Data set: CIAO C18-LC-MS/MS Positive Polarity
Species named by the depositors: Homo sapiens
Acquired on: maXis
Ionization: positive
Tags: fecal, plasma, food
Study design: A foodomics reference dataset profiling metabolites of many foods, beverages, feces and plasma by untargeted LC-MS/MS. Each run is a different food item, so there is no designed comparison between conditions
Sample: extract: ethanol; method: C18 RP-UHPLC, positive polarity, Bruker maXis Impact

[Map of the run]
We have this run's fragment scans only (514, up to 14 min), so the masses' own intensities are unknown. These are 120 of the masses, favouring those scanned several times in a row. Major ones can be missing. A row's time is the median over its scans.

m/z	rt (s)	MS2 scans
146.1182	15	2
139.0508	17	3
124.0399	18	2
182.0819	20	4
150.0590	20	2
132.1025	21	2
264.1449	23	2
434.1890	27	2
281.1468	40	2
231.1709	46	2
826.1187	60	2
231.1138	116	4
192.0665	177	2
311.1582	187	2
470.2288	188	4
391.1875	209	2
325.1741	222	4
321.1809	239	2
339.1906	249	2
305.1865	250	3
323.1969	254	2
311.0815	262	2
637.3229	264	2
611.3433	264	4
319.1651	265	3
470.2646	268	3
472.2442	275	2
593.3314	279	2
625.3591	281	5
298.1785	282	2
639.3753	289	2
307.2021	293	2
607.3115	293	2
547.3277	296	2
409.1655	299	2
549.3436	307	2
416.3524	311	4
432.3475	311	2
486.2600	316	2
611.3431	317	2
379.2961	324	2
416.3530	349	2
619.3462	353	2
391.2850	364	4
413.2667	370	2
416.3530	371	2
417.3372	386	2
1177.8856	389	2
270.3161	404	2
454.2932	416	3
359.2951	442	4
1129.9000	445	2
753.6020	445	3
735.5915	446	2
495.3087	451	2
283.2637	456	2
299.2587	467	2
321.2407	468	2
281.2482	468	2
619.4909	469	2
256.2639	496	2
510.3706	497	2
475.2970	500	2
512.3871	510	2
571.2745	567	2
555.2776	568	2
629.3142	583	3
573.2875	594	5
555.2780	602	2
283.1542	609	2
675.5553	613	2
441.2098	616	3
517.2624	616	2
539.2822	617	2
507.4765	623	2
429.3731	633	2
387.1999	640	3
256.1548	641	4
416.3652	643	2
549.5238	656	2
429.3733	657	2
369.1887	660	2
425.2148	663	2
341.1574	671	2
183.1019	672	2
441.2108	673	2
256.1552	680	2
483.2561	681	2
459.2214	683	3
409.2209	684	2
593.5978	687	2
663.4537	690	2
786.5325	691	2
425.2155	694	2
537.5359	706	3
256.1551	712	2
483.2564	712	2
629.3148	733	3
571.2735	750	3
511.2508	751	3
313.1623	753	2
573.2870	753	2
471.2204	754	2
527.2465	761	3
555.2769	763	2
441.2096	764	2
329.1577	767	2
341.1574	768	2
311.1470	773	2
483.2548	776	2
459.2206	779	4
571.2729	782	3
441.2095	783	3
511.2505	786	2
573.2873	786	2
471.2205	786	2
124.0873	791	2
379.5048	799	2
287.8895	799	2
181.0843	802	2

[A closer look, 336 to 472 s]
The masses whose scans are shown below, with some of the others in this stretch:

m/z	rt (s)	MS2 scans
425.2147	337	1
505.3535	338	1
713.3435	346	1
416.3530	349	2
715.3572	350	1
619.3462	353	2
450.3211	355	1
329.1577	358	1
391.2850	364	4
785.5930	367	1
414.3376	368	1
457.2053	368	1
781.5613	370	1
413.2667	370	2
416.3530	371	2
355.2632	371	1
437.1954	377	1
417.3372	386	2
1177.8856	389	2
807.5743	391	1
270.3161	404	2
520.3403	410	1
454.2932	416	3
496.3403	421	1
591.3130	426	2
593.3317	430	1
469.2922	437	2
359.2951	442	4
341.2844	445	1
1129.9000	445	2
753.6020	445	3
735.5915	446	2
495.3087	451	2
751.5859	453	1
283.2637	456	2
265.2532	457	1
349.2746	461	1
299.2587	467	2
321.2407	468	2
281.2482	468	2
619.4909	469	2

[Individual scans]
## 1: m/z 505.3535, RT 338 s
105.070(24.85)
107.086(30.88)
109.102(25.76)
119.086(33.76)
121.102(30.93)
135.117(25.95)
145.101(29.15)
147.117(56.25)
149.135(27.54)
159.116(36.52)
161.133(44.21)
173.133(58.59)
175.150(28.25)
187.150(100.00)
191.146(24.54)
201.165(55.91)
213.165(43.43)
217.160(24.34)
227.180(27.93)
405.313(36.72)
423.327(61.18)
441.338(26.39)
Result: Ion C30H49O6+, likely [M+H]+ of C30H48O6; structure open. Class: Prenol lipids.
Peaks: 105.070 C8H9+; 107.086 C8H11+; 109.102 C8H13+; 119.086 C9H11+; 135.117 C10H15+; 145.101 C11H13+; 147.117 C11H15+; 161.133 C12H17+; 173.133 C13H17+; 175.150 C13H19+; 187.150 C14H19+; 201.165 C15H21+; 213.165 C16H21+; 217.160 C15H21O+; 227.180 C17H23+; 423.327 C29H43O2+; 441.338 C29H45O3+
Ranked candidates for C30H48O6 [M+H]+: Myrianthic acid, CC1CCC2(C(=O)O)CCC3(C)C(=CCC4C5(C)CC(O)C(O)C(C)(CO)C5CCC43C)C2C1(C)O (0.15); Arjungenin, CC1(C)CCC2(C(=O)O)CCC3(C)C(=CCC4C5(C)CC(O)C(O)C(C)(CO)C5CCC43C)C2C1O (0.10); 1,2,3,19-Tetrahydroxyurs-12-en-28-oic acid, CC1CCC2(C(=O)O)CCC3(C)C(=CCC4C5(C)C(O)C(O)C(O)C(C)(C)C5CCC43C)C2C1(C)O (0.04); none of these (0.71)

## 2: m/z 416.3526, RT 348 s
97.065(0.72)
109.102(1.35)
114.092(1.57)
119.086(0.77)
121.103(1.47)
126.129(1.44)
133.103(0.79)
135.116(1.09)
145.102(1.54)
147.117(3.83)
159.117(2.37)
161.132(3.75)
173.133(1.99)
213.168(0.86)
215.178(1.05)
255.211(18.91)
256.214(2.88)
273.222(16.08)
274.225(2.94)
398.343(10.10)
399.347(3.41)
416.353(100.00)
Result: Formula C27H45NO2, ion [M+H]+. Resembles Tomatidine (C1CC(C)CNC12OC1CC3C4CCC5CC(O)CCC5(C)C4CCC3(C)C1C2C) but not peak for peak; possibly an isomer. (Steroids and steroid derivatives).
Peaks: 119.086 C9H11+; 126.129 C8H16N+; 135.116 C10H15+; 145.102 C11H13+; 147.117 C11H15+; 159.117 C12H15+; 161.132 C12H17+; 173.133 C13H17+; 255.211 C19H27+; 273.222 C19H29O+; 398.343 C27H44NO+; 416.353 C27H46NO2+ (precursor)

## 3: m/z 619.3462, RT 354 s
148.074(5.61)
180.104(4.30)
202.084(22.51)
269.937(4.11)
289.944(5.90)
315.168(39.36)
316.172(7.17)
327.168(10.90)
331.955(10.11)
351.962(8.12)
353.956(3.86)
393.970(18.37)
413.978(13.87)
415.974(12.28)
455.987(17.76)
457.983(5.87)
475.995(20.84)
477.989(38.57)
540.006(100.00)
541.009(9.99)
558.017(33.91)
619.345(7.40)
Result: Tentative composition C33H48N4NaO6+. A better scan would help confirm this. Some main peaks are unassigned, so the spectrum may be mixed.

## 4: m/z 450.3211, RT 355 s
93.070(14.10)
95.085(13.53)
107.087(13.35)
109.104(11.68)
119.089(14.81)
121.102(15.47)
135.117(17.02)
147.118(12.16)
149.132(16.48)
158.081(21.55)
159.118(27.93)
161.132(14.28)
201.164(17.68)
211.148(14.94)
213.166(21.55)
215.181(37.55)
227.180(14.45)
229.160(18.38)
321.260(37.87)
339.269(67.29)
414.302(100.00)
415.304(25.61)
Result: Glycoursodeoxycholic acid, CC(CCC(=O)NCC(=O)O)C1CCC2C3C(O)CC4CC(O)CCC4(C)C3CCC12C or a close isomer (C26H43NO5, [M+H]+). Class: Steroids and steroid derivatives.
Peaks: 93.070 C7H9+; 95.085 C7H11+; 107.087 C8H11+; 135.117 C10H15+; 147.118 C11H15+; 149.132 C11H17+; 158.081 C7H12NO3+; 159.118 C12H15+; 161.132 C12H17+; 201.164 C15H21+; 211.148 C16H19+; 213.166 C16H21+; 215.181 C16H23+; 227.180 C17H23+; 229.160 C16H21O+; 321.260 C24H33+; 339.269 C24H35O+; 414.302 C26H40NO3+

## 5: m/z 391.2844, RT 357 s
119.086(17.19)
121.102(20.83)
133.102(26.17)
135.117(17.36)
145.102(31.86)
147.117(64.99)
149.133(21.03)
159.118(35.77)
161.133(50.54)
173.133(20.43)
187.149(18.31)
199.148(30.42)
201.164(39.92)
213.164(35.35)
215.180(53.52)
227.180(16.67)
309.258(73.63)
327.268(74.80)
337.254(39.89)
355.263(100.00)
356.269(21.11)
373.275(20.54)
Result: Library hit: 12-Ketolithocholic acid; C24H38O4; [M+H]+; CC(CCC(=O)O)C1CCC2C3CCC4CC(O)CCC4(C)C3CC(=O)C12C. Class: Lipids and lipid-like molecules > Steroids and steroid derivatives.
Peaks: 119.086 C9H11+; 133.102 C10H13+; 135.117 C10H15+; 145.102 C11H13+; 147.117 C11H15+; 149.133 C11H17+; 159.118 C12H15+; 161.133 C12H17+; 173.133 C13H17+; 187.149 C14H19+; 199.148 C15H19+; 201.164 C15H21+; 213.164 C16H21+; 215.180 C16H23+; 227.180 C17H23+; 309.258 C23H33+; 327.268 C23H35O+; 337.254 C24H33O+; 355.263 C24H35O2+; 373.275 C24H37O3+

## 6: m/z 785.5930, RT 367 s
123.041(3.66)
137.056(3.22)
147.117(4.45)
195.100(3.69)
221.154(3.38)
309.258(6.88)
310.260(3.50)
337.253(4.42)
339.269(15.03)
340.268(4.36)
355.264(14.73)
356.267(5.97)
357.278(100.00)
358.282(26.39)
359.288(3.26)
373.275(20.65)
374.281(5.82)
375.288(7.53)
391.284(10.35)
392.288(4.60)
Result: Composition C48H81O8+; not identified further. Class: Steroids and steroid derivatives.
Peaks: 147.117 C11H15+; 309.258 C23H33+; 337.253 C24H33O+; 339.269 C24H35O+; 355.264 C24H35O2+; 357.278 C24H37O2+; 373.275 C24H37O3+; 391.284 C24H39O4+

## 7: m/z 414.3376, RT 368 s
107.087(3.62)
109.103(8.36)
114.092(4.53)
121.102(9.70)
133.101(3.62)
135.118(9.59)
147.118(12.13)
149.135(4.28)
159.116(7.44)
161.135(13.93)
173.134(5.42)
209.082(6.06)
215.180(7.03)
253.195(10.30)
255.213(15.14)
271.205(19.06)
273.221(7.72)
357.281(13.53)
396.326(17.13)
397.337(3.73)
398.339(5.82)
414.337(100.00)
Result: Tentatively Solasodine, CC1CCC2(NC1)OC1CC3C4CC=C5CC(O)CCC5(C)C4CCC3(C)C1C2C (C27H43NO2, [M+H]+). Class: Steroids and steroid derivatives.
Peaks: 107.087 C8H11+; 109.103 C8H13+; 114.092 C6H12NO+; 133.101 C10H13+; 135.118 C10H15+; 147.118 C11H15+; 173.134 C13H17+; 215.180 C16H23+; 253.195 C19H25+; 255.213 C19H27+; 271.205 C19H27O+; 273.221 C19H29O+; 357.281 C24H37O2+; 396.326 C27H42NO+; 397.337 C27H43NO+•; 414.337 C27H44NO2+ (precursor)
Ranked candidates for C27H43NO2 [M+H]+: Solasodine, CC1CCC2(NC1)OC1CC3C4CC=C5CC(O)CCC5(C)C4CCC3(C)C1C2C (0.55); CC1CCC2(NC1)OC1CC3C4CCC5CCC=C(O)C5(C)C4CCC3(C)C1C2C (0.07); CC1CC=C(C(C)C2C(O)CC3C4CC=C5CC(O)CCC5(C)C4CCC32C)NC1 (0.04); CC1CCC2(NC1)OC1CC3C4CC=C5CC(O)CCC5(C)C4CCC3C1(C)C2C (0.04); CC1CCC2(NC1)OC1C(O)C3C4CC=C5CCCCC5(C)C4CCC3(C)C1C2C (in silico) (0.03); none of these (0.27)

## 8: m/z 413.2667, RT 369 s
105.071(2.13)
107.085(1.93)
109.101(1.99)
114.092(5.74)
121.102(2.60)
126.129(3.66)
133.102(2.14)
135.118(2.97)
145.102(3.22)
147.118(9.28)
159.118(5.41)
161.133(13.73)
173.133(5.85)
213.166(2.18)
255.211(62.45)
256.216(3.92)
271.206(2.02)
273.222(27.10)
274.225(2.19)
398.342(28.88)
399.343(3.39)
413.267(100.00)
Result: Tentative composition C24H38NaO4+. A better scan would help confirm this.
Peaks: 135.118 C10H15+; 145.102 C11H13+; 147.118 C11H15+; 159.118 C12H15+; 161.133 C12H17+; 173.133 C13H17+; 255.211 C19H27+; 413.267 C24H38NaO4+ (precursor)
Ranked candidates for C24H38O4 [M+Na]+: litophynin C, C=C1C(O)CC(C(C)C)C2C1C1CC(C)=CCCC(C)(OC(=O)CCC)C2O1 (0.07); litophynin F, C=C1CC2OC(C3C(C(C)C)CCC(=C)C23)C(C)(OC(=O)CCC)CCC1O (0.05); none of these (0.88)

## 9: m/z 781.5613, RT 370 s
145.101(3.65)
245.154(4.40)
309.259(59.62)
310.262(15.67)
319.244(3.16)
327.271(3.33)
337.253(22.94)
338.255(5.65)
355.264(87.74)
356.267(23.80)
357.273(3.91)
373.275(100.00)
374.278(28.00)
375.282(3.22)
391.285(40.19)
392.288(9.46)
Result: Composition C48H77O8+; not identified further. Class: Steroids and steroid derivatives.
Peaks: 245.154 C16H21O2+; 309.259 C23H33+; 337.253 C24H33O+; 355.264 C24H35O2+; 373.275 C24H37O3+; 391.285 C24H39O4+

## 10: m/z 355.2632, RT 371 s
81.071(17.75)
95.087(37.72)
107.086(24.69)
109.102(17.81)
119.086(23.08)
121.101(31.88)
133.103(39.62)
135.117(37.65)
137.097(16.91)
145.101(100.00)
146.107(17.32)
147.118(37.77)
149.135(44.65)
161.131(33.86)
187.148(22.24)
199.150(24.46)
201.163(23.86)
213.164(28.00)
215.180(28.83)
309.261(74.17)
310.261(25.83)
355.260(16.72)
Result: Composition C24H35O2+; not identified further. Class: Steroids and steroid derivatives. May be an in-source fragment.
Peaks: 81.071 C6H9+; 95.087 C7H11+; 107.086 C8H11+; 109.102 C8H13+; 119.086 C9H11+; 135.117 C10H15+; 137.097 C9H13O+; 145.101 C11H13+; 147.118 C11H15+; 199.150 C15H19+; 213.164 C16H21+; 215.180 C16H23+; 309.261 C23H33+

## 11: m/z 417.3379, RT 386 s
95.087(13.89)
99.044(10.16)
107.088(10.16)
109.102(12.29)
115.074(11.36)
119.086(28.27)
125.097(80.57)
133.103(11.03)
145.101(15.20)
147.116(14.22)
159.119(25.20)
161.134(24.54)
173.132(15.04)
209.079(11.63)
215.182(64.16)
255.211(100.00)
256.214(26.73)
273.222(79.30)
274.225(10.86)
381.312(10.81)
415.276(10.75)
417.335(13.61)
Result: Ion C27H45O3+, likely [M+H]+ of C27H44O3; structure open.
Peaks: 95.087 C7H11+; 99.044 C5H7O2+; 109.102 C8H13+; 119.086 C9H11+; 125.097 C8H13O+; 145.101 C11H13+; 161.134 C12H17+; 215.182 C16H23+; 255.211 C19H27+; 273.222 C19H29O+; 417.335 C27H45O3+ (precursor)

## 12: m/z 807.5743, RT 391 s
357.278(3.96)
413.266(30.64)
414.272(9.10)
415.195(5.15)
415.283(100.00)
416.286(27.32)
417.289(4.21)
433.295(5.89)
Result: Composition C48H80NaO8+; not identified further. Class: Steroids and steroid derivatives.
Peaks: 413.266 C24H38NaO4+; 415.283 C24H40NaO4+

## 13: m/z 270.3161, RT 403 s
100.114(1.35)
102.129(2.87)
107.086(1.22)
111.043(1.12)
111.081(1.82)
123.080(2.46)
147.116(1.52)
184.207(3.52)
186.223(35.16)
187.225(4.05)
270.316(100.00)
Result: Composition C18H40N+; not identified further. Class: Organonitrogen compounds.
Peaks: 102.129 C6H16N+; 184.207 C12H26N+; 186.223 C12H28N+; 270.316 C18H40N+ (precursor)

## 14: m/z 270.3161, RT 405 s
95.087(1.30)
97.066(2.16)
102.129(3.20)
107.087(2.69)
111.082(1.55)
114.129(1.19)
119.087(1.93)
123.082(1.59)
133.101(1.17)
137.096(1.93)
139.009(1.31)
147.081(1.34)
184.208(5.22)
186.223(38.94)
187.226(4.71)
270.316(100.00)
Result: Composition C18H40N+; not identified further. A better scan would help confirm this.
Peaks: 102.129 C6H16N+; 184.208 C12H26N+; 186.223 C12H28N+; 270.316 C18H40N+ (precursor)

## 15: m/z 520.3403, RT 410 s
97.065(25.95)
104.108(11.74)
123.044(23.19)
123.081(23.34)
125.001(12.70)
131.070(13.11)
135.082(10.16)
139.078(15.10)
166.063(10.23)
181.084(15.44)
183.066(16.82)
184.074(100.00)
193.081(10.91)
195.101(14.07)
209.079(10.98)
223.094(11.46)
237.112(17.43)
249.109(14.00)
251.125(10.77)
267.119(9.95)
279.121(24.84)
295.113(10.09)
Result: [M+H]+ of LPC 18:2, C26H50NO7P (rule-based lipid annotation).
Peaks: 97.065 C6H9O+; 104.108 C5H14NO+; 125.001 C2H6O4P+; 131.070 C6H11O3+; 135.082 C9H11O+; 166.063 C5H13NO3P+; 183.066 C9H11O4+; 184.074 C5H15NO4P+

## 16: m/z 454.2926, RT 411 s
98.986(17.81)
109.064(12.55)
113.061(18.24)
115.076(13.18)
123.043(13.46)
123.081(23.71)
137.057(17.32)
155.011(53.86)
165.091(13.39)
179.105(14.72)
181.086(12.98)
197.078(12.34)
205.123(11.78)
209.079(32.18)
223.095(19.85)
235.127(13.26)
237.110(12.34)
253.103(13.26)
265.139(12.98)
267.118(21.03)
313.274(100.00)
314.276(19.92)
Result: Lipid: LPE 16:0 (C21H44NO7P, [M+H]+).
Peaks: 98.986 H4O4P+; 109.064 C7H9O+; 113.061 C6H9O2+; 115.076 C6H11O2+; 155.011 C3H8O5P+; 165.091 C10H13O2+; 181.086 C10H13O3+; 205.123 C13H17O2+; 313.274 C19H37O3+

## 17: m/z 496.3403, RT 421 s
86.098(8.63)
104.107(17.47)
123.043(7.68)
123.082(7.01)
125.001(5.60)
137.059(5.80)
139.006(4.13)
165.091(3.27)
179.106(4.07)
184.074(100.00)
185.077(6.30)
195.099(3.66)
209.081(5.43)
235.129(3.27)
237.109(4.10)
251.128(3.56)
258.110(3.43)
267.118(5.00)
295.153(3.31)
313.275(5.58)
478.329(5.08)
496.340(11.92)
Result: Level 3: LPC 16:0 | C24H50NO7P | [M+H]+.
Peaks: 104.107 C5H14NO+; 125.001 C2H6O4P+; 184.074 C5H15NO4P+; 313.275 C19H37O3+; 478.329 C24H49NO6P+; 496.340 C24H51NO7P+ (precursor)

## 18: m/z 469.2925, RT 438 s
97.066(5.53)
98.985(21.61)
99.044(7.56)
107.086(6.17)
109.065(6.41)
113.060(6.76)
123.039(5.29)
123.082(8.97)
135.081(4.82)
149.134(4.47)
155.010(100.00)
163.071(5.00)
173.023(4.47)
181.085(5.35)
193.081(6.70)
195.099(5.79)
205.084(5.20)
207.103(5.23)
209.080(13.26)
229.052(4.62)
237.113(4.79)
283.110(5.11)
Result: Likely the lipid LPG O-16:1 (C22H45O8P, [M+H]+).
Peaks: 97.066 C6H9O+; 98.985 H4O4P+; 99.044 C5H7O2+; 107.086 C8H11+; 109.065 C7H9O+; 113.060 C6H9O2+; 135.081 C9H11O+; 155.010 C3H8O5P+; 173.023 C3H10O6P+; 207.103 C12H15O3+

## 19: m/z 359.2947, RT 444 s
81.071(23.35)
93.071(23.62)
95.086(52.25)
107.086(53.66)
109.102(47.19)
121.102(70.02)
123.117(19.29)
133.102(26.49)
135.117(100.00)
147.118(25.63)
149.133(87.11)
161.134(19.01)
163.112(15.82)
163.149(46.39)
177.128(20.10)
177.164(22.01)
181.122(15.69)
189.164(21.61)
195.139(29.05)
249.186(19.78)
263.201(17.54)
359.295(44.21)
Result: Composition C24H39O2+; not identified further. Class: Steroids and steroid derivatives. May be an in-source fragment.
Peaks: 81.071 C6H9+; 93.071 C7H9+; 95.086 C7H11+; 107.086 C8H11+; 109.102 C8H13+; 123.117 C9H15+; 133.102 C10H13+; 135.117 C10H15+; 147.118 C11H15+; 149.133 C11H17+; 161.134 C12H17+; 163.112 C11H15O+; 163.149 C12H19+; 177.128 C12H17O+; 177.164 C13H21+; 181.122 C11H17O2+; 189.164 C14H21+; 195.139 C12H19O2+; 249.186 C16H25O2+; 263.201 C17H27O2+; 359.295 C24H39O2+ (precursor)

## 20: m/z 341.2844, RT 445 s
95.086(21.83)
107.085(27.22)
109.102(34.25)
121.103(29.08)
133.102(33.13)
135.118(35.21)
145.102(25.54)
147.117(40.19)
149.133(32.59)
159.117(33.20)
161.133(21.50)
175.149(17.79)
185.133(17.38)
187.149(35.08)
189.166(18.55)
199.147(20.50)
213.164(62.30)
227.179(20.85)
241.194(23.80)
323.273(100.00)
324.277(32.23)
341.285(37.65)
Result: Composition C24H37O+; not identified further. Class: Steroids and steroid derivatives.
Peaks: 95.086 C7H11+; 107.085 C8H11+; 109.102 C8H13+; 133.102 C10H13+; 135.118 C10H15+; 145.102 C11H13+; 147.117 C11H15+; 149.133 C11H17+; 159.117 C12H15+; 161.133 C12H17+; 175.149 C13H19+; 185.133 C14H17+; 187.149 C14H19+; 189.166 C14H21+; 213.164 C16H21+; 227.179 C17H23+; 323.273 C24H35+; 341.285 C24H37O+ (precursor)

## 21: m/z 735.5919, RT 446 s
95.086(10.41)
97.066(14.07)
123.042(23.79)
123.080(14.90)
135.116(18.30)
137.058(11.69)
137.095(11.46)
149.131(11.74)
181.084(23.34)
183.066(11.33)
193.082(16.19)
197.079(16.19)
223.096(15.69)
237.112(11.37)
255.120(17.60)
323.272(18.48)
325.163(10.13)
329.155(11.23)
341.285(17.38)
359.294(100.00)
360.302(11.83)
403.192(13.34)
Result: Tentative composition C48H79O5+.

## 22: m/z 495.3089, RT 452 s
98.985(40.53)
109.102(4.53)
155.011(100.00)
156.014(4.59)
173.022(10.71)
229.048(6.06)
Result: Ion C24H48O8P+, likely [M+H]+ of C24H47O8P; structure open. Class: Glycerophospholipids.
Peaks: 98.985 H4O4P+; 109.102 C8H13+; 155.011 C3H8O5P+; 173.022 C3H10O6P+; 229.048 C6H14O7P+

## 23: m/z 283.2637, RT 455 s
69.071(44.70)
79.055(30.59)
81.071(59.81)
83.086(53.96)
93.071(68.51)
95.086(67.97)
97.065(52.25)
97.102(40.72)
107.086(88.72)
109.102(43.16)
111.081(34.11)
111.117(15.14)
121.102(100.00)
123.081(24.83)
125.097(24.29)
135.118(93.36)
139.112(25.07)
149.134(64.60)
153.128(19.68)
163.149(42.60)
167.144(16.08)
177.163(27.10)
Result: Composition C18H35O2+; not identified further. Class: Fatty Acyls.
Peaks: 69.071 C5H9+; 79.055 C6H7+; 81.071 C6H9+; 83.086 C6H11+; 93.071 C7H9+; 95.086 C7H11+; 97.065 C6H9O+; 97.102 C7H13+; 107.086 C8H11+; 109.102 C8H13+; 111.081 C7H11O+; 111.117 C8H15+; 125.097 C8H13O+; 135.118 C10H15+; 139.112 C9H15O+; 149.134 C11H17+; 153.128 C10H17O+; 167.144 C11H19O+

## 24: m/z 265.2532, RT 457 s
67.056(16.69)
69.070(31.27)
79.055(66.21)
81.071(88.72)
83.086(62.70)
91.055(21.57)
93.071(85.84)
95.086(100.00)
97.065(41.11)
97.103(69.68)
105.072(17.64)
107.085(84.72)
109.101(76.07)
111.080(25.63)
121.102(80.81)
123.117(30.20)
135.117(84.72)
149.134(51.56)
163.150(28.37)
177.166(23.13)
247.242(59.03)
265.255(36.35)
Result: Composition C18H33O+; not identified further.
Peaks: 69.070 C5H9+; 79.055 C6H7+; 81.071 C6H9+; 83.086 C6H11+; 91.055 C7H7+; 93.071 C7H9+; 95.086 C7H11+; 97.065 C6H9O+; 97.103 C7H13+; 107.085 C8H11+; 109.101 C8H13+; 111.080 C7H11O+; 123.117 C9H15+; 135.117 C10H15+; 149.134 C11H17+; 163.150 C12H19+; 247.242 C18H31+; 265.255 C18H33O+ (precursor)

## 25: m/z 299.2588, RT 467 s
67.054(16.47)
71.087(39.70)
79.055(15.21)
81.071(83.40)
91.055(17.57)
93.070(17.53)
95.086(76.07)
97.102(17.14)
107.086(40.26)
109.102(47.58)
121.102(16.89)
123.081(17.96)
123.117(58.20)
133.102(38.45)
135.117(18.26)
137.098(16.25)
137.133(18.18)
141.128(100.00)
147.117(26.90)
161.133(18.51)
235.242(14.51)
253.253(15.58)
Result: Tentatively 10-Oxooctadecanoic acid, CCCCCCCCC(=O)CCCCCCCCC(=O)O (C18H34O3, [M+H]+). Class: Fatty Acyls.
Peaks: 67.054 C5H7+; 71.087 C5H11+; 79.055 C6H7+; 81.071 C6H9+; 91.055 C7H7+; 93.070 C7H9+; 95.086 C7H11+; 97.102 C7H13+; 107.086 C8H11+; 109.102 C8H13+; 123.117 C9H15+; 133.102 C10H13+; 135.117 C10H15+; 137.133 C10H17+; 141.128 C9H17O+; 147.117 C11H15+; 161.133 C12H17+; 235.242 C17H31+; 253.253 C17H33O+
Ranked candidates for C18H34O3 [M+H]+: 10-Oxooctadecanoic acid, CCCCCCCCC(=O)CCCCCCCCC(=O)O (0.65); none of these (0.35)

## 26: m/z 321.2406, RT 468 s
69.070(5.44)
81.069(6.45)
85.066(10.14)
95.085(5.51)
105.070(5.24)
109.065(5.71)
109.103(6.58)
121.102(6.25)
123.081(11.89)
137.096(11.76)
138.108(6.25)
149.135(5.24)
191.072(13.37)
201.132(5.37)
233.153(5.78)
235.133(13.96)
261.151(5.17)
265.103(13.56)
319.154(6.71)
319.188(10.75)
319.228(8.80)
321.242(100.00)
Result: Comes out with scan 25, and the two masses fit one molecule, C18H34O3, as [M+H]+ there and [M+Na]+ here. Tentatively 10-Oxooctadecanoic acid, CCCCCCCCC(=O)CCCCCCCCC(=O)O (C18H34O3, [M+Na]+). Class: Fatty Acyls. This ion alone may not settle the call.
Peaks: 69.070 C5H9+; 81.069 C6H9+; 85.066 C5H9O+; 95.085 C7H11+; 105.070 C8H9+; 109.065 C7H9O+; 109.103 C8H13+; 137.096 C9H13O+; 233.153 C13H22NaO2+; 235.133 C12H20NaO3+; 321.242 C18H34NaO3+ (precursor)

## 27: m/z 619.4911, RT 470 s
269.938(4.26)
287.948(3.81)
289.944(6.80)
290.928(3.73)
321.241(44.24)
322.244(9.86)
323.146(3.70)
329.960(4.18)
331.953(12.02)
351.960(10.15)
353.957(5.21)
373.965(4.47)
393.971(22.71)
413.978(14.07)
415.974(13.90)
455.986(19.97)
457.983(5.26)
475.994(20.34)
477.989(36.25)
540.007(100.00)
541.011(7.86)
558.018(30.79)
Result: Appears at about the same time as scan 25, and the two masses fit one molecule, C18H34O3, as [M+H]+ there and [2M+Na]+ here. That would make the ion C36H68NaO6+.

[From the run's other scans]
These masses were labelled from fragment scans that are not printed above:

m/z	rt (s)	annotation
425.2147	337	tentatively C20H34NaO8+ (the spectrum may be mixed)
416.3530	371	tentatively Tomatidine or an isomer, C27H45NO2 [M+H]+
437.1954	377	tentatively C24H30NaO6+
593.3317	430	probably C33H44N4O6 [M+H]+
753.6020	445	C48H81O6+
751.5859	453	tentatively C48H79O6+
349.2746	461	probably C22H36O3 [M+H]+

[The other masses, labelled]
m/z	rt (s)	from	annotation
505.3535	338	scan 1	probably C30H48O6 [M+H]+
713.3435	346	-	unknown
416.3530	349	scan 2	tentatively Tomatidine or an isomer, C27H45NO2 [M+H]+
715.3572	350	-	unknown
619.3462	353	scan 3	tentatively C33H48N4NaO6+ (the spectrum may be mixed)
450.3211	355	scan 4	Glycoursodeoxycholic acid or an isomer, C26H43NO5 [M+H]+
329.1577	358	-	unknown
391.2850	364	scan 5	putatively 12-Ketolithocholic acid, C24H38O4 [M+H]+
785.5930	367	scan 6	C48H81O8+
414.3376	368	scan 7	tentatively Solasodine, C27H43NO2 [M+H]+
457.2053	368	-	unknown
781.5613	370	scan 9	C48H77O8+
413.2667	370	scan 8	tentatively C24H38NaO4+
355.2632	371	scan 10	C24H35O2+
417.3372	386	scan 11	probably C27H44O3 [M+H]+
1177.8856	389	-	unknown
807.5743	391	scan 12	C48H80NaO8+
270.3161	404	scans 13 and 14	C18H40N+
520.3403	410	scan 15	LPC 18:2, C26H50NO7P [M+H]+
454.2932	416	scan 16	LPE 16:0, C21H44NO7P [M+H]+
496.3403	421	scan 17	LPC 16:0, C24H50NO7P [M+H]+
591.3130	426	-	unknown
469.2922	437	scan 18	likely LPG O-16:1, C22H45O8P [M+H]+
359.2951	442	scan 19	C24H39O2+
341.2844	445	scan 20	C24H37O+
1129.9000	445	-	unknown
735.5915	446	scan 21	tentatively C48H79O5+
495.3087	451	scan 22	probably C24H47O8P [M+H]+
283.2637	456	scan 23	C18H35O2+
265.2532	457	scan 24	C18H33O+
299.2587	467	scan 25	tentatively 10-Oxooctadecanoic acid, C18H34O3 [M+H]+
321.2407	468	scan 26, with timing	probably [M+Na]+ of the molecule that gives 299.2587 (tentatively 10-Oxooctadecanoic acid)
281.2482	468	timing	probably [M+H-H2O]+ of the molecule that gives 299.2587 (tentatively 10-Oxooctadecanoic acid)
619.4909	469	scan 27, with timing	probably [2M+Na]+ of the molecule that gives 299.2587 (tentatively 10-Oxooctadecanoic acid)

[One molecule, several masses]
- At 467 s, 4 masses probably come from one molecule, tentatively 10-Oxooctadecanoic acid (C18H34O3): 299.2587 [M+H]+, 321.2407 [M+Na]+, 281.2482 [M+H-H2O]+ and 619.4909 [2M+Na]+.